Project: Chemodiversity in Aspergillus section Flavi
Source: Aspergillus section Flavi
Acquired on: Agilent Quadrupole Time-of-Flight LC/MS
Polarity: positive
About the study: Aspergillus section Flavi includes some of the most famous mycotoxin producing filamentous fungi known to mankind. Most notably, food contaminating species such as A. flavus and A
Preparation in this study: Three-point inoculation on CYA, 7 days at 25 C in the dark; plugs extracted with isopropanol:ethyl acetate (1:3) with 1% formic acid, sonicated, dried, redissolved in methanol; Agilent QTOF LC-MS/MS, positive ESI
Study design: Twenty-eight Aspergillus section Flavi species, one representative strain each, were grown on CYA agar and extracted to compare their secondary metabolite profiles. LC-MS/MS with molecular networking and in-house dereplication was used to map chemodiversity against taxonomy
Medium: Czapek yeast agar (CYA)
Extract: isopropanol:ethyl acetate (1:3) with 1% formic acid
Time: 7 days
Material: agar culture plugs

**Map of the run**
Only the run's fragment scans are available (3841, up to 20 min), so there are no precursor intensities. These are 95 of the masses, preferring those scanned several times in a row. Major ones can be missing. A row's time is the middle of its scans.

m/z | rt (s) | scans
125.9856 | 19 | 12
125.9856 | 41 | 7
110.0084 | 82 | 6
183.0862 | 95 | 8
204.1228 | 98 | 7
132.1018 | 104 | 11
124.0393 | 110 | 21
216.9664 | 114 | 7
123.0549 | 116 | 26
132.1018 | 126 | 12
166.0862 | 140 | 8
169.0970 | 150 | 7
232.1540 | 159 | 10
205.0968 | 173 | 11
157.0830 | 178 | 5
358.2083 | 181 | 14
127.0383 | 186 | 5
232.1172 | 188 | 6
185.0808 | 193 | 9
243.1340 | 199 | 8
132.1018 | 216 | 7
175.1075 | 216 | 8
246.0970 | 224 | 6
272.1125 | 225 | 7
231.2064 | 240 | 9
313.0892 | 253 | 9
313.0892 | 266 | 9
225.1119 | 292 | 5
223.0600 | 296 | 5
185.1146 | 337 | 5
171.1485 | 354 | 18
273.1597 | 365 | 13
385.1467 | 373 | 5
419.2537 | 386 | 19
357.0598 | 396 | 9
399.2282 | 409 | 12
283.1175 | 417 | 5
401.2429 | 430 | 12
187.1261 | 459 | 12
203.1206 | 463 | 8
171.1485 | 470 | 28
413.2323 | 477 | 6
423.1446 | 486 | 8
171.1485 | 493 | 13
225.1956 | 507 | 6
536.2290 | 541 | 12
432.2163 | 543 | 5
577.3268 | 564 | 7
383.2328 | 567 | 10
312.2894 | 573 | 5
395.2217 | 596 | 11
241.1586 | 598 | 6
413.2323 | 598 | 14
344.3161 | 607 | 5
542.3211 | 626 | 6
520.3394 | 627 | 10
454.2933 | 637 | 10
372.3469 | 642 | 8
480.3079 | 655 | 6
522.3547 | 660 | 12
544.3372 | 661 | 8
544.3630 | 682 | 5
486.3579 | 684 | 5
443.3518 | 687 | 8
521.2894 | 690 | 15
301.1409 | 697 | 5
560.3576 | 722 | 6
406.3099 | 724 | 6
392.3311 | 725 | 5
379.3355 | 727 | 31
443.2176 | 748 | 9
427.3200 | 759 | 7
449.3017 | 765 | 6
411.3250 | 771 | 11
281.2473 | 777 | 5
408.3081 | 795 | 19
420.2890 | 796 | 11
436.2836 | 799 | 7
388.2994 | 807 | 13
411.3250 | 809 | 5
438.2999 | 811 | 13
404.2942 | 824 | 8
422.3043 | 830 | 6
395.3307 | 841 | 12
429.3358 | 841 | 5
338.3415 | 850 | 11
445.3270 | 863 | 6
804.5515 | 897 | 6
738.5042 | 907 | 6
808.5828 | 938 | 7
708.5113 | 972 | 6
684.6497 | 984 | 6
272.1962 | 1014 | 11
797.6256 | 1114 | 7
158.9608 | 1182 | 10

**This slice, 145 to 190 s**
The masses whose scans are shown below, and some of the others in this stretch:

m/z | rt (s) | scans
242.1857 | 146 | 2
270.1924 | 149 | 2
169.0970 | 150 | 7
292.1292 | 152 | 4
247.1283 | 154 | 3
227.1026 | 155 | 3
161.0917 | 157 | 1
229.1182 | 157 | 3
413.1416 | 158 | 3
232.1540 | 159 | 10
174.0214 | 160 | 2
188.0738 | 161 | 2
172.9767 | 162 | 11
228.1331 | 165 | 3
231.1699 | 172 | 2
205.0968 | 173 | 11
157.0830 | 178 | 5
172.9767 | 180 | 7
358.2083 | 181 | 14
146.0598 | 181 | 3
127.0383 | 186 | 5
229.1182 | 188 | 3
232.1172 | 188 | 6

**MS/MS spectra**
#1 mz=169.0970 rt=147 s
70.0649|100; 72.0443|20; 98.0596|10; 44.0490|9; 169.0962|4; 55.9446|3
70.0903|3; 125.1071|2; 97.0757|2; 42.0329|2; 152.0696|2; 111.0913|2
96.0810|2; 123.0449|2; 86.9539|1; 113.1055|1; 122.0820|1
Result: [M+H]+ of C8H12N2O2; best candidate, uncertain: Cyclo(-Ala-Pro), CC1N=C(O)C2CCCN2C1=O. Estimated probability 0.66.
Annotated peaks: m/z 44.0490 C2H6N+; m/z 70.0649 C4H8N+ loss of C4H5NO2; m/z 72.0443 C3H6NO+ loss of C5H7NO; m/z 98.0596 C5H8NO+ loss of C3H5NO; m/z 169.0962 precursor
Chance of each structure for C8H12N2O2 [M+H]+: Cyclo(-Ala-Pro), CC1N=C(O)C2CCCN2C1=O, p=0.66; none of these, p=0.34

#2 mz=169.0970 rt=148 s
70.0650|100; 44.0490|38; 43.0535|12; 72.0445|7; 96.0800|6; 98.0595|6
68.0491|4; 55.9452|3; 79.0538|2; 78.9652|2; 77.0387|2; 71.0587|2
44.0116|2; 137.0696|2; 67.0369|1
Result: [M+H]+ of C8H12N2O2; best candidate, uncertain: Cyclo(-Ala-Pro), CC1N=C(O)C2CCCN2C1=O. Estimated probability 0.65.
Annotated peaks: m/z 43.0535 C3H7+; m/z 44.0490 C2H6N+; m/z 70.0650 C4H8N+ loss of C4H5NO2; m/z 72.0445 C3H6NO+ loss of C5H7NO; m/z 96.0800 C6H10N+ loss of C2H3NO2; m/z 98.0595 C5H8NO+ loss of C3H5NO
Chance of each structure for C8H12N2O2 [M+H]+: Cyclo(-Ala-Pro), CC1N=C(O)C2CCCN2C1=O, p=0.65; none of these, p=0.35

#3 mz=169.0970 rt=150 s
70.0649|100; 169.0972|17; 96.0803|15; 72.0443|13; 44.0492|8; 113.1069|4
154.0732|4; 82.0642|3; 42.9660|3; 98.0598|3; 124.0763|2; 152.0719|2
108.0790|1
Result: [M+H]+ of C8H12N2O2; best candidate, uncertain: Cyclo(-Ala-Pro), CC1N=C(O)C2CCCN2C1=O. Estimated probability 0.66.
Annotated peaks: m/z 44.0492 C2H6N+; m/z 70.0649 C4H8N+ loss of C4H5NO2; m/z 72.0443 C3H6NO+ loss of C5H7NO; m/z 96.0803 C6H10N+ loss of C2H3NO2; m/z 113.1069 C6H13N2+ loss of C2O2; m/z 169.0972 precursor
Chance of each structure for C8H12N2O2 [M+H]+: Cyclo(-Ala-Pro), CC1N=C(O)C2CCCN2C1=O, p=0.66; none of these, p=0.34

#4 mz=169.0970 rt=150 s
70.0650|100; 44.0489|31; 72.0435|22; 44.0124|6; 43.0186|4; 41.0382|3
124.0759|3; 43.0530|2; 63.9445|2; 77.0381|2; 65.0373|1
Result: [M+H]+ of C8H12N2O2; best candidate, uncertain: Cyclo(-Ala-Pro), CC1N=C(O)C2CCCN2C1=O. Estimated probability 0.65.
Annotated peaks: m/z 43.0186 C2H3O+; m/z 44.0124 CH2NO+; m/z 44.0489 C2H6N+; m/z 70.0650 C4H8N+ loss of C4H5NO2; m/z 72.0435 C3H6NO+ loss of C5H7NO
Chance of each structure for C8H12N2O2 [M+H]+: Cyclo(-Ala-Pro), CC1N=C(O)C2CCCN2C1=O, p=0.65; none of these, p=0.35

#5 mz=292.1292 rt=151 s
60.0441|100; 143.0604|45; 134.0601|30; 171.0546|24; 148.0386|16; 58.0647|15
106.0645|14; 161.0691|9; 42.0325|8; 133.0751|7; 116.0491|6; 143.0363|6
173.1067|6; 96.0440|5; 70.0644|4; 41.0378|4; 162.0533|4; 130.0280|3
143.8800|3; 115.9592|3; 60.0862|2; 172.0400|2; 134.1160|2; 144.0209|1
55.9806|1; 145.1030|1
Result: Tentative composition C14H18N3O4+. Estimated probability 0.54.
Annotated peaks: m/z 58.0647 C3H8N+; m/z 60.0441 C2H6NO+; m/z 70.0644 C4H8N+; m/z 96.0440 C5H6NO+; m/z 106.0645 C7H8N+; m/z 116.0491 C8H6N+; m/z 133.0751 C8H9N2+; m/z 134.0601 C8H8NO+; m/z 143.0604 C9H7N2+; m/z 148.0386 C8H6NO2+; m/z 171.0546 C10H7N2O+; m/z 173.1067 C11H13N2+

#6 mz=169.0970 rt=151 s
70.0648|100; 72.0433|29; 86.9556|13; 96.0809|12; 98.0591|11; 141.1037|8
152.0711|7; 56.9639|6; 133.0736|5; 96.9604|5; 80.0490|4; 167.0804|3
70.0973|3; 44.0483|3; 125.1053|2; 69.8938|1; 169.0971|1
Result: [M+H]+ of C8H12N2O2; best candidate, uncertain: Cyclo(-Ala-Pro), CC1N=C(O)C2CCCN2C1=O. A better scan would help confirm this. Estimated probability 0.61.
Annotated peaks: m/z 70.0648 C4H8N+ loss of C4H5NO2; m/z 80.0490 C5H6N+ loss of C3H7NO2; m/z 96.0809 C6H10N+ loss of C2H3NO2; m/z 98.0591 C5H8NO+ loss of C3H5NO; m/z 152.0711 C8H10NO2+ loss of NH3; m/z 169.0971 precursor
Chance of each structure for C8H12N2O2 [M+H]+: Cyclo(-Ala-Pro), CC1N=C(O)C2CCCN2C1=O, p=0.61; none of these, p=0.39

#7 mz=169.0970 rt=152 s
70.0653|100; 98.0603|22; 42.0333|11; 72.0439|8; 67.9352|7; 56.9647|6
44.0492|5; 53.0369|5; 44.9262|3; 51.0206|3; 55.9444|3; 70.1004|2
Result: [M+H]+ of C8H12N2O2; best candidate, uncertain: Cyclo(-Ala-Pro), CC1N=C(O)C2CCCN2C1=O. Estimated probability 0.64.
Annotated peaks: m/z 42.0333 C2H4N+; m/z 44.0492 C2H6N+; m/z 70.0653 C4H8N+ loss of C4H5NO2; m/z 72.0439 C3H6NO+ loss of C5H7NO; m/z 98.0603 C5H8NO+ loss of C3H5NO
Chance of each structure for C8H12N2O2 [M+H]+: Cyclo(-Ala-Pro), CC1N=C(O)C2CCCN2C1=O, p=0.64; none of these, p=0.36

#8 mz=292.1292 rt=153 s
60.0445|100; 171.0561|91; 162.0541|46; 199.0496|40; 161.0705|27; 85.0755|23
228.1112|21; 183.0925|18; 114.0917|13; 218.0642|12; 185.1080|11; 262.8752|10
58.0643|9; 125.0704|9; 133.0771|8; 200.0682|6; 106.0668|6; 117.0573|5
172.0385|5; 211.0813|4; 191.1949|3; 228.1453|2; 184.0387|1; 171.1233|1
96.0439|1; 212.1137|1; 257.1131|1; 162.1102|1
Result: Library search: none. No confident formula. By mass alone: 125.0704 C6H9N2O+, 114.0917 C6H12NO+, 85.0755 C4H9N2+, 60.0445 C2H6NO+.

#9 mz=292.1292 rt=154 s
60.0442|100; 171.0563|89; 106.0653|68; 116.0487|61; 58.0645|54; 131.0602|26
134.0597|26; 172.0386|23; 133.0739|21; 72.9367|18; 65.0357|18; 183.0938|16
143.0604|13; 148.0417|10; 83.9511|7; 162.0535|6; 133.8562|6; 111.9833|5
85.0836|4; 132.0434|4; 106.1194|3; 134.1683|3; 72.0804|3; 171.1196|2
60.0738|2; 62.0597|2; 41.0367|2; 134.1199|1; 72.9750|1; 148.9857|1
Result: Tentative composition C14H18N3O4+. Estimated probability 0.54.
Annotated peaks: m/z 58.0645 C3H8N+; m/z 60.0442 C2H6NO+; m/z 106.0653 C7H8N+; m/z 116.0487 C8H6N+; m/z 131.0602 C8H7N2+; m/z 134.0597 C8H8NO+; m/z 143.0604 C9H7N2+; m/z 172.0386 C10H6NO2+

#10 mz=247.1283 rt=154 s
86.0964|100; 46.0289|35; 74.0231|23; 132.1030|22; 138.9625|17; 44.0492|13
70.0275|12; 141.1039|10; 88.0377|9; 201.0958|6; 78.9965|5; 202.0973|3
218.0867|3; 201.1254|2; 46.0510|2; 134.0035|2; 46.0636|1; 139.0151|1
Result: Ion C10H19N2O5+, likely [M+H]+ of C10H18N2O5; structure open. A better scan would help confirm this. Estimated probability 0.92.
Annotated peaks: m/z 44.0492 C2H6N+; m/z 46.0289 CH4NO+; m/z 74.0231 C2H4NO2+; m/z 86.0964 C5H12N+
Chance of each structure for C10H18N2O5 [M+H]+: beta-Aspartylleucine, CC(C)CC(NC(=O)CC(N)C(=O)O)C(=O)O, p=0.38; Asp-Ile, CCC(C)C(NC(=O)C(N)CC(=O)O)C(=O)O, p=0.03; none of these, p=0.59

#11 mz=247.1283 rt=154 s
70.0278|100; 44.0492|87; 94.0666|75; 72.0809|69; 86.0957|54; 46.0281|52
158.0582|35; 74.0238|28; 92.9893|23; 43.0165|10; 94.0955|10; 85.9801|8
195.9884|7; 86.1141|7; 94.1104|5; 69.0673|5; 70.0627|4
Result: Tentative composition C10H19N2O5+. Estimated probability 0.82.
Annotated peaks: m/z 44.0492 C2H6N+; m/z 46.0281 CH4NO+; m/z 70.0278 C3H4NO+; m/z 72.0809 C4H10N+; m/z 74.0238 C2H4NO2+; m/z 86.0957 C5H12N+

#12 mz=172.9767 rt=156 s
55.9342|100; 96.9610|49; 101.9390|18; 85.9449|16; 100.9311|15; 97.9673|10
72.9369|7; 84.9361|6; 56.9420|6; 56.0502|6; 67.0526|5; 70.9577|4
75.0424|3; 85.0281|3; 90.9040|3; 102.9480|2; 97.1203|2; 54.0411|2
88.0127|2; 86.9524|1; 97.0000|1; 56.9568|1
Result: Reads as inorganic or metal-containing ion. Estimated probability 0.80.

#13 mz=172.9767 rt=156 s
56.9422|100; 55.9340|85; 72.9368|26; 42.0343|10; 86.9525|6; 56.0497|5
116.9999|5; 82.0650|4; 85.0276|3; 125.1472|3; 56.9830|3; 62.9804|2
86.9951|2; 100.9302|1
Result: Reads as inorganic or metal-containing ion. Estimated probability 0.80.

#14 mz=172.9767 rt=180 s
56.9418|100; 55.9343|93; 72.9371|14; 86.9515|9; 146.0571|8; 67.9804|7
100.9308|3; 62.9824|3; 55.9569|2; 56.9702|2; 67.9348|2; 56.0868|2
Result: Reads as inorganic or metal-containing ion. Estimated probability 0.80.

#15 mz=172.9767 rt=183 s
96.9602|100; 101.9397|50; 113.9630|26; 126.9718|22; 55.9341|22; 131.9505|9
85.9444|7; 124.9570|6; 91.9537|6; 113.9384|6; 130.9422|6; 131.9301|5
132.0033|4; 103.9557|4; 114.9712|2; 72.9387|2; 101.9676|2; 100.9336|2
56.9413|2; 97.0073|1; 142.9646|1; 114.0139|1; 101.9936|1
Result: Reads as inorganic or metal-containing ion. Estimated probability 0.80.

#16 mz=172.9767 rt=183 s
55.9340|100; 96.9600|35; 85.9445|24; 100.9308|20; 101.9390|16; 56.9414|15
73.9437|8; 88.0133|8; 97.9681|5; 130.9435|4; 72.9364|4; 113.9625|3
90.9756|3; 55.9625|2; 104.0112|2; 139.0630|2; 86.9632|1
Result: Reads as inorganic or metal-containing ion. Estimated probability 0.80.

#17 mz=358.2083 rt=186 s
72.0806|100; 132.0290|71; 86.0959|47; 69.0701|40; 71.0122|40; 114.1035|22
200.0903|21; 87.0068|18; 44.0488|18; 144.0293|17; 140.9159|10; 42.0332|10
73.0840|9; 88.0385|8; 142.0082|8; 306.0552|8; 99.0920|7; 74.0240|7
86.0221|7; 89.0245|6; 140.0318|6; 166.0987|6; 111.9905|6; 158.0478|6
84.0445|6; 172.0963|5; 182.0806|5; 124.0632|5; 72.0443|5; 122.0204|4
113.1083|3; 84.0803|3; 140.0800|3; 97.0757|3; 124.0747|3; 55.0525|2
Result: Tentatively CC(C)CC(NC(=O)C1OC1C(=O)O)C(=O)NCCCCNC(=N)N or a related isomer (C15H27N5O5, [M+H]+). Estimated probability 0.53.
Annotated peaks: m/z 42.0332 C2H4N+; m/z 44.0488 C2H6N+; m/z 69.0701 C5H9+; m/z 71.0122 C3H3O2+; m/z 72.0443 C3H6NO+; m/z 72.0806 C4H10N+; m/z 74.0240 C2H4NO2+; m/z 84.0445 C4H6NO+; m/z 86.0959 C5H12N+; m/z 87.0068 C3H3O3+; m/z 88.0385 C3H6NO2+; m/z 99.0920 C5H11N2+; m/z 132.0290 C4H6NO4+; m/z 172.0963 C8H14NO3+; m/z 182.0806 C9H12NO3+; m/z 200.0903 C7H12N4O3+•

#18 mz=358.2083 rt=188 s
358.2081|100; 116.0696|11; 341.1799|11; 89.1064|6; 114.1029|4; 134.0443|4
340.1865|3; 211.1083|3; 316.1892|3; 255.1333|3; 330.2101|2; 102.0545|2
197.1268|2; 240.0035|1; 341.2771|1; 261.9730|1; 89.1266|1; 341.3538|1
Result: Tentatively CC(C)CC(NC(=O)C1OC1C(=O)O)C(=O)NCCCCNC(=N)N or a related isomer (C15H27N5O5, [M+H]+). Estimated probability 0.60.
Annotated peaks: m/z 89.1064 C4H13N2+; m/z 102.0545 C4H8NO2+; m/z 114.1029 C5H12N3+; m/z 116.0696 C5H10NO2+; m/z 134.0443 C4H8NO4+; m/z 197.1268 C8H15N5O+•; m/z 211.1083 C10H15N2O3+; m/z 255.1333 C12H19N2O4+; m/z 358.2081 precursor
Chance of each structure for C15H27N5O5 [M+H]+: CC(C)CC(NC(=O)C1OC1C(=O)O)C(=O)NCCCCNC(=N)N, p=0.29; Asn-Lys-Pro, NCCCCC(NC(=O)C(N)CC(N)=O)C(=O)N1CCCC1C(=O)O, p=0.05; CC(C)CC(NC(=O)C1OC1C(=O)O)C(=O)NC(N)=NCCCCN, p=0.04; none of these, p=0.62

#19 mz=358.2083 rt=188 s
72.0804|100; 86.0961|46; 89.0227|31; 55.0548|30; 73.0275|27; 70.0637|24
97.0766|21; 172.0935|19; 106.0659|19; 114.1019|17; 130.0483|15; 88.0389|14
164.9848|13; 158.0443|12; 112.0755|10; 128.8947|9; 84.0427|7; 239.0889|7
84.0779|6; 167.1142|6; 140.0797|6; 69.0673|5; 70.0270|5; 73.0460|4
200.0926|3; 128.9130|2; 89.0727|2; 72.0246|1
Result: [M+H]+ of C15H27N5O5; probably CC(C)CC(NC(=O)C1OC1C(=O)O)C(=O)NCCCCNC(=N)N or a near isomer. Estimated probability 0.78.
Annotated peaks: m/z 55.0548 C4H7+; m/z 72.0804 C4H10N+; m/z 73.0275 C3H5O2+; m/z 86.0961 C5H12N+; m/z 88.0389 C3H6NO2+; m/z 89.0227 C3H5O3+; m/z 97.0766 C5H9N2+; m/z 106.0659 C7H8N+; m/z 112.0755 C6H10NO+; m/z 114.1019 C5H12N3+; m/z 158.0443 C6H8NO4+; m/z 167.1142 C4H15N4O3+

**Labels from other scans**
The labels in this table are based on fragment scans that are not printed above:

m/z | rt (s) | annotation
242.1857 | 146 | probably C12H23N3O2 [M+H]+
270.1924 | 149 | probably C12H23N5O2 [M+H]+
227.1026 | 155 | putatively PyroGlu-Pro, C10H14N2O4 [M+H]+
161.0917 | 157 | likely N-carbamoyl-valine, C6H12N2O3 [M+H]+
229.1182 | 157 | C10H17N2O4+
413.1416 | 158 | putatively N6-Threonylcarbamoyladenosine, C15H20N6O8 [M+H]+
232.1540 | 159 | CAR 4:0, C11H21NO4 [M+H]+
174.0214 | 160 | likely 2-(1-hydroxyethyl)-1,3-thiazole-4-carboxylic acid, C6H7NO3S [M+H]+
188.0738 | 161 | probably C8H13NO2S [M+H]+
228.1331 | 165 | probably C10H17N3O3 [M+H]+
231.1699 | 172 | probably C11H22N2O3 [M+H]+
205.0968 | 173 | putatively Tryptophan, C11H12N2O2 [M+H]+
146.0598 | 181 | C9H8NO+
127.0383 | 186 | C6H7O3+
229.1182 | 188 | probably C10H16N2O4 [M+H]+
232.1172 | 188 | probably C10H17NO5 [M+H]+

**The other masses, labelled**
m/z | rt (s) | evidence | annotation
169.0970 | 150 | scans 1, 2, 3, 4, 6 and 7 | tentatively Cyclo(-Ala-Pro), C8H12N2O2 [M+H]+
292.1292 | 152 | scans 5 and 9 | tentatively C14H18N3O4+
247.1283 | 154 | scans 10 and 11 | probably C10H18N2O5 [M+H]+
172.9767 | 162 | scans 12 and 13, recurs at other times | probably an inorganic or metal-containing ion (perhaps background, or a peak's tail)
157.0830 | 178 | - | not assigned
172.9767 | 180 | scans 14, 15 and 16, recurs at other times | probably an inorganic or metal-containing ion (perhaps background, or a peak's tail)
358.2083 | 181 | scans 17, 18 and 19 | likely CC(C)CC(NC(=O)C1OC1C(=O)O)C(=O)NCCCCNC(=N)N or an isomer, C15H27N5O5 [M+H]+, usually a lab contaminant